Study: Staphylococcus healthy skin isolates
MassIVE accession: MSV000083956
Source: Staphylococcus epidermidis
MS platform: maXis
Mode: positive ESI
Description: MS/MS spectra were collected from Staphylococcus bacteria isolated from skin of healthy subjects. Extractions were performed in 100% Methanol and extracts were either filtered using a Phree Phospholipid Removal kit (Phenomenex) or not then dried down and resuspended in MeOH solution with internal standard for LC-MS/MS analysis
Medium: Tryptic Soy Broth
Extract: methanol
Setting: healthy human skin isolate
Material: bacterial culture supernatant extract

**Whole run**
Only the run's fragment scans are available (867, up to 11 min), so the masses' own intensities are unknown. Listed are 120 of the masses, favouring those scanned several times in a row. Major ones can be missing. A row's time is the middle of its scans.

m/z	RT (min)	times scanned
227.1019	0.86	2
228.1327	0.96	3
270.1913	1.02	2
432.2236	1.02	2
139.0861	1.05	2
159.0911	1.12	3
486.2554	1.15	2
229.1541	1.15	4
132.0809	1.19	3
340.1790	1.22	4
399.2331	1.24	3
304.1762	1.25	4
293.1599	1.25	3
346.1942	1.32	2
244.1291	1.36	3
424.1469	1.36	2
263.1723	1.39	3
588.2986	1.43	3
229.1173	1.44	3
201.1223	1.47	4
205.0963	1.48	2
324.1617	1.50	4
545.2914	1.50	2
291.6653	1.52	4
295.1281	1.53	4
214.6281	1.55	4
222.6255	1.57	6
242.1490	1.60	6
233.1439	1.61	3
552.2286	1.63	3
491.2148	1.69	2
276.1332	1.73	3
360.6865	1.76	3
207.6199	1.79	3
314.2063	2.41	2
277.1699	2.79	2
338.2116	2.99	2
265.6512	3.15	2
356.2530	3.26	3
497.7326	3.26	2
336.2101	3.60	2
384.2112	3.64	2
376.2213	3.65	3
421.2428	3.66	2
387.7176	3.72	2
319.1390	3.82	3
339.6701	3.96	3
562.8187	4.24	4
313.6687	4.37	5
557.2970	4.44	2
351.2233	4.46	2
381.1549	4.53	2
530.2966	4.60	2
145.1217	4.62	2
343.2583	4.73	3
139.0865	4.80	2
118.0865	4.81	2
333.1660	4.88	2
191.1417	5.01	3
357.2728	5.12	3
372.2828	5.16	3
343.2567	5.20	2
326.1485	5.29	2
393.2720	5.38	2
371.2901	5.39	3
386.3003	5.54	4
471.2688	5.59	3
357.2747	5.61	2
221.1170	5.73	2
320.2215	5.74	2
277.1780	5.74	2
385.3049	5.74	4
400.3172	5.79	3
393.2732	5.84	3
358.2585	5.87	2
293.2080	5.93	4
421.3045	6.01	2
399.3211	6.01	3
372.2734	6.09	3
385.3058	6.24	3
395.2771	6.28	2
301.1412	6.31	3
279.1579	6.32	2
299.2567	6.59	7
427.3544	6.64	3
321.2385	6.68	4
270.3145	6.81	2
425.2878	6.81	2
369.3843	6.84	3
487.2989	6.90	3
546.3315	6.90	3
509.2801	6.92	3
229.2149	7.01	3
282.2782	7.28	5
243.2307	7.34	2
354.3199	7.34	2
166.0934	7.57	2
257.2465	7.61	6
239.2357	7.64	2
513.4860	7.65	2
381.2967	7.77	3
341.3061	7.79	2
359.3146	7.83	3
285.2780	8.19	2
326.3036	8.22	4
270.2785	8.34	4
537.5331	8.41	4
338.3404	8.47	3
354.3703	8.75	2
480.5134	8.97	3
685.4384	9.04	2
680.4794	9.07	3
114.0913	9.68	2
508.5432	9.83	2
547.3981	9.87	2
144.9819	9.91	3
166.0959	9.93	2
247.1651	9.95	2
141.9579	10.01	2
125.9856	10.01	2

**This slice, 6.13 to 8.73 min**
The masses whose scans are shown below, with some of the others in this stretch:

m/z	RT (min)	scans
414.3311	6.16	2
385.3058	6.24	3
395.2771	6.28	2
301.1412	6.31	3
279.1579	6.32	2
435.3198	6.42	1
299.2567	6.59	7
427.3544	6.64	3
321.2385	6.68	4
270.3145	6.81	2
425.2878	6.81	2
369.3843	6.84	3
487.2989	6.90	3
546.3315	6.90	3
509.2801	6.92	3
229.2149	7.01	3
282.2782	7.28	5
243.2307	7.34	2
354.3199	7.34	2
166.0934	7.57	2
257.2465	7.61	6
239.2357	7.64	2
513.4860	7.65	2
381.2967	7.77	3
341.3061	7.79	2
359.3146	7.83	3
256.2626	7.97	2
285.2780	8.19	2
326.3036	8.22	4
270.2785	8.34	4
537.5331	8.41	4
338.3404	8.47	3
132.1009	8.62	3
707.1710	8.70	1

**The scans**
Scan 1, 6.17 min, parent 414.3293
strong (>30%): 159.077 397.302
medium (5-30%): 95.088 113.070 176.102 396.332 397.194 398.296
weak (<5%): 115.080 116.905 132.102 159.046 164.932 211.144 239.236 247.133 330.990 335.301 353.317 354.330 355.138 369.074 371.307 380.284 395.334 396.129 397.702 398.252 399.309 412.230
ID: Ion C22H44N3O4+, likely [M+H]+ of C22H43N3O4; structure open. (p = 0.90).
Peaks: 113.070 C5H9N2O+; 159.077 C6H11N2O3+; 176.102 C6H14N3O3+; 397.302 C22H41N2O4+
Ranked candidates for C22H43N3O4 [M+H]+: Citrulline-C16:0, CCCCCCCCCCCCCCCC(=O)NC(CCCNC(N)=O)C(=O)O (in silico) (17%); other (83%)

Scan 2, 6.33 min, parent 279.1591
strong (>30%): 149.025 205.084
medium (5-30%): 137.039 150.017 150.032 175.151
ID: Ion C16H23O4+, likely [M+H]+ of C16H22O4; structure open. (p = 0.91).
Peaks: 149.025 C8H5O3+; 205.084 C12H13O3+
Ranked candidates for C16H22O4 [M+H]+: Dibutyl phthalate, CCCCOC(=O)c1ccccc1C(=O)OCCCC (28%); Diisobutyl phthalate, CC(C)COC(=O)c1ccccc1C(=O)OCC(C)C (12%); Dibutyl terephthalate, CCCCOC(=O)c1ccc(C(=O)OCCCC)cc1 (4%); other (56%)

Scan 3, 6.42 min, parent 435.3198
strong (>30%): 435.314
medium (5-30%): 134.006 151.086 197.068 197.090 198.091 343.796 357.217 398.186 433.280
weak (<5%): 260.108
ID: The ion is C23H44N2NaO4+. Another ion of the same compound would help confirm this.

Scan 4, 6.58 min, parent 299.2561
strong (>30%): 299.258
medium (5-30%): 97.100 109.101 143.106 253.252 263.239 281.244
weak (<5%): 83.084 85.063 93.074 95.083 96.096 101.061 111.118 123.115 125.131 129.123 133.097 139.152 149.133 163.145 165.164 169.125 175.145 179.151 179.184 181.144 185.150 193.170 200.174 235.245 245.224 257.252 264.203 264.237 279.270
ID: The ion is C18H35O3+. (p = 0.99).
Peaks: 83.084 C6H11+; 97.100 C7H13+; 101.061 C5H9O2+; 109.101 C8H13+; 111.118 C8H15+; 123.115 C9H15+; 125.131 C9H17+; 143.106 C8H15O2+; 149.133 C11H17+; 165.164 C12H21+; 245.224 C18H29+; 253.252 C17H33O+; 263.239 C18H31O+; 281.244 C18H33O2+; 299.258 precursor

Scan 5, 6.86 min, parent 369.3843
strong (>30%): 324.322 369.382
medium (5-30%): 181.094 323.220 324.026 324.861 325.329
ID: Ion C23H49N2O+, likely [M+H]+ of C23H48N2O; structure open. (p = 0.74).
Peaks: 324.322 C21H42NO+; 369.382 precursor
Ranked candidates for C23H48N2O [M+H]+: Stearamidopropyl dimethylamine, CCCCCCCCCCCCCCCCCC(=O)NCCCN(C)C (49%); N-[3-(dimethylamino)propyl]-16-methylheptadecanamide, CC(C)CCCCCCCCCCCCCCC(=O)NCCCN(C)C (5%); other (46%)

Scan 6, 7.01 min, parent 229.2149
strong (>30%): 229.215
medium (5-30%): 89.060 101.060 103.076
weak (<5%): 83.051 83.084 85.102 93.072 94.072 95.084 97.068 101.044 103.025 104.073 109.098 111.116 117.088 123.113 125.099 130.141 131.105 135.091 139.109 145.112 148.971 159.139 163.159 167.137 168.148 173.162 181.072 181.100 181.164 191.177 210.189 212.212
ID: The ion is C14H29O2+. (p = 0.99).
Peaks: 83.051 C5H7O+; 83.084 C6H11+; 85.102 C6H13+; 93.072 C7H9+; 95.084 C7H11+; 101.060 C5H9O2+; 103.076 C5H11O2+; 111.116 C8H15+; 131.105 C7H15O2+; 159.139 C9H19O2+; 229.215 precursor
Ranked candidates for C14H28O2 [M+H]+: Ethyl dodecanoate, CCCCCCCCCCCC(=O)OCC (11%); Dodecyl acetate, CCCCCCCCCCCCOC(C)=O (6%); Methyl tridecanoate, CCCCCCCCCCCCC(=O)OC (4%); 9,10-dimethyldodecanoic acid, CCC(C)C(C)CCCCCCCC(=O)O (4%); other (75%)

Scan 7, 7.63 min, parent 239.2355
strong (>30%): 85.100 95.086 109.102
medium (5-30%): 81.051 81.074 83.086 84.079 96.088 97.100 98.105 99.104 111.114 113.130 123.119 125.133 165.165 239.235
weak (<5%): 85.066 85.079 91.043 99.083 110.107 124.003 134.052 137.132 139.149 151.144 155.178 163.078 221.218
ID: The ion is C16H31O+. May be an in-source fragment. (p = 1.00).
Peaks: 83.086 C6H11+; 85.100 C6H13+; 95.086 C7H11+; 97.100 C7H13+; 109.102 C8H13+; 123.119 C9H15+; 125.133 C9H17+; 137.132 C10H17+; 139.149 C10H19+; 165.165 C12H21+; 239.235 precursor

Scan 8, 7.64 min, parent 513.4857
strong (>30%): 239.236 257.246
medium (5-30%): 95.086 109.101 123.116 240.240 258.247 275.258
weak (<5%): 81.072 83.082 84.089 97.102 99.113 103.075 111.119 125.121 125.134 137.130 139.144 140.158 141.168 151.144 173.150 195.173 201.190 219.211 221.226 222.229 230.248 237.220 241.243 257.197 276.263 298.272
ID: The ion is C32H65O4+. (p = 1.00).
Peaks: 95.086 C7H11+; 109.101 C8H13+; 123.116 C9H15+; 221.226 C16H29+; 239.236 C16H31O+; 257.246 C16H33O2+; 275.258 C16H35O3+

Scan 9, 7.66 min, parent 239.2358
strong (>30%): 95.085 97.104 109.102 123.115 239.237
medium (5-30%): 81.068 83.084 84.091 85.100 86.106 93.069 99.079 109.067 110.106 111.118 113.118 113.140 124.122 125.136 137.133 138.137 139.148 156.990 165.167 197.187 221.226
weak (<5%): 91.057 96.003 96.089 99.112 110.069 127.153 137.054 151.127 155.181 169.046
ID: The ion is C16H31O+. May be an in-source fragment. (p = 1.00).
Peaks: 81.068 C6H9+; 83.084 C6H11+; 85.100 C6H13+; 93.069 C7H9+; 95.085 C7H11+; 99.079 C6H11O+; 109.102 C8H13+; 111.118 C8H15+; 123.115 C9H15+; 137.133 C10H17+; 139.148 C10H19+; 221.226 C16H29+; 239.237 precursor

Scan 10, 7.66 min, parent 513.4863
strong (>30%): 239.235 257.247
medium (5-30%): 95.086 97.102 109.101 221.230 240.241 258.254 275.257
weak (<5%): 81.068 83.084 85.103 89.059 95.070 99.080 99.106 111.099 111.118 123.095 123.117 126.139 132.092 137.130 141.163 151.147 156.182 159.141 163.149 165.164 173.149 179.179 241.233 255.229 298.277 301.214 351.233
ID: The ion is C32H65O4+. (p = 0.96).
Peaks: 95.086 C7H11+; 97.102 C7H13+; 109.101 C8H13+; 151.147 C11H19+; 239.235 C16H31O+; 257.247 C16H33O2+; 275.257 C16H35O3+

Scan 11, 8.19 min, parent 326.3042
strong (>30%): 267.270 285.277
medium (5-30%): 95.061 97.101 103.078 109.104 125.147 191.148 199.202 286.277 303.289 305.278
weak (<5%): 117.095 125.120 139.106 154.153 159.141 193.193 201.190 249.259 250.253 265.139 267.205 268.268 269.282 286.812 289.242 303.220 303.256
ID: The ion is C20H40NO2+. (p = 0.95).
Peaks: 97.101 C7H13+; 193.193 C14H25+; 249.259 C18H33+; 267.270 C18H35O+; 285.277 C18H37O2+; 286.277 C17H36NO2+

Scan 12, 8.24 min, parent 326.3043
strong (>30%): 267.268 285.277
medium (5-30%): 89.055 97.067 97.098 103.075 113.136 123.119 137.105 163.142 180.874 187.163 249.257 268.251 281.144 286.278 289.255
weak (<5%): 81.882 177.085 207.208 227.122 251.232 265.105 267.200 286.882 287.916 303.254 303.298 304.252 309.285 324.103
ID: The ion is C20H40NO2+. (p = 0.90).
Peaks: 103.075 C5H11O2+; 207.208 C15H27+; 249.257 C18H33+; 267.268 C18H35O+; 285.277 C18H37O2+

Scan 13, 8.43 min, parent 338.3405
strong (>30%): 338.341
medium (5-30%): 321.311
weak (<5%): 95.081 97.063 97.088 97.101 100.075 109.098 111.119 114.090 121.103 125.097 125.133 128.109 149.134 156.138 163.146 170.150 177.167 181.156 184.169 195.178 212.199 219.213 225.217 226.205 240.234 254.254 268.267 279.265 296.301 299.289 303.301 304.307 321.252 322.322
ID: Lipid FA 22:1 amide (C22H43NO, [M+H]+); chains and positions are not fixed. (p = 0.92).
Peaks: 97.063 C6H9O+; 97.101 C7H13+; 100.075 C5H10NO+; 114.090 C6H12NO+; 125.097 C8H13O+; 125.133 C9H17+; 149.134 C11H17+; 156.138 C9H18NO+; 163.146 C12H19+; 184.169 C11H22NO+; 212.199 C13H26NO+; 240.234 C15H30NO+; 279.265 C19H35O+; 303.301 C22H39+; 321.311 C22H41O+; 338.341 precursor

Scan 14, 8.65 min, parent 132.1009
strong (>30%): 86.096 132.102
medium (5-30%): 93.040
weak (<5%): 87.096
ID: Ion C6H14NO2+, likely [M+H]+ of C6H13NO2; structure open. (p = 0.90).
Peaks: 86.096 C5H12N+; 132.102 precursor

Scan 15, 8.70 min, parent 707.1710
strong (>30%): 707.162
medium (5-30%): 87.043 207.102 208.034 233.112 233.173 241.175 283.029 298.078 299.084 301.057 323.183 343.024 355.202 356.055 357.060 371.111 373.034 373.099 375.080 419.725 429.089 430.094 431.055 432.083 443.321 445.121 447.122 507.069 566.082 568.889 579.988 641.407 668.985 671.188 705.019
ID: By mass alone: 87.043 C4H7O2+. Formula candidates: C39H31O13+, score 0.12.

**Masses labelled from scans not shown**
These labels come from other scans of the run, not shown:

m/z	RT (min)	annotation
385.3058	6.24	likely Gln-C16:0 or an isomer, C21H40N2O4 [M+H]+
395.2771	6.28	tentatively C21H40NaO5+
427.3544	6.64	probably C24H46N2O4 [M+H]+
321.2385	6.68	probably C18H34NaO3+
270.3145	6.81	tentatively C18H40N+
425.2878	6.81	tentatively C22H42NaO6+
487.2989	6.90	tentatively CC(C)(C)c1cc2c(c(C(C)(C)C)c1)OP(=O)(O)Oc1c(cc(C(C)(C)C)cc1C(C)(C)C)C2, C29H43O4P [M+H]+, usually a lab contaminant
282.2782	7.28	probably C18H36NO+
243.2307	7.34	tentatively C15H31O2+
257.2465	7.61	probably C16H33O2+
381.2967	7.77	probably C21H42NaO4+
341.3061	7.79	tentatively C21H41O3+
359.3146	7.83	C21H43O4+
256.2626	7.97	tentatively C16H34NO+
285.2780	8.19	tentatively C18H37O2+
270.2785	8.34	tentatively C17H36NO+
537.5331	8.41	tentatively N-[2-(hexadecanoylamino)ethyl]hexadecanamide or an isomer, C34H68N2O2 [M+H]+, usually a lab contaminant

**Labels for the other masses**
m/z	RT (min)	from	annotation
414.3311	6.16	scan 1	probably C22H43N3O4 [M+H]+
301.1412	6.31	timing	probably [M+Na]+ of the molecule that gives 279.1579 (C16H22O4)
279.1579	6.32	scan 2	probably C16H22O4 [M+H]+
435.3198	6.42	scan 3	probably C23H44N2NaO4+
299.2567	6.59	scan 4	C18H35O3+
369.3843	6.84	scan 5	probably C23H48N2O [M+H]+
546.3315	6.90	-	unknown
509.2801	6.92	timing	probably [M+Na]+ of the molecule that gives 487.2989 (C29H43O4P), usually a lab contaminant
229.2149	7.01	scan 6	C14H29O2+
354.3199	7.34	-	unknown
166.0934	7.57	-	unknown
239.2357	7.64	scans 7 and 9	C16H31O+
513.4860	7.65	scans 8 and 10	C32H65O4+
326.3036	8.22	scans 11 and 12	C20H40NO2+
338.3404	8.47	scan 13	FA 22:1 amide, C22H43NO [M+H]+, usually a lab contaminant
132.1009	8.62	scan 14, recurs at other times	probably C6H13NO2 [M+H]+ (perhaps background, or a peak's tail)
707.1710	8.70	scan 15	unknown

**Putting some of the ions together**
- At 6.32 min, 2 masses probably come from one molecule, C16H22O4: 279.1579 [M+H]+ and 301.1412 [M+Na]+.
- At 6.90 min, 2 masses probably come from one molecule, tentatively CC(C)(C)c1cc2c(c(C(C)(C)C)c1)OP(=O)(O)Oc1c(cc(C(C)(C)C)cc1C(C)(C)C)C2 (C29H43O4P), usually a lab contaminant: 487.2989 [M+H]+ and 509.2801 [M+Na]+.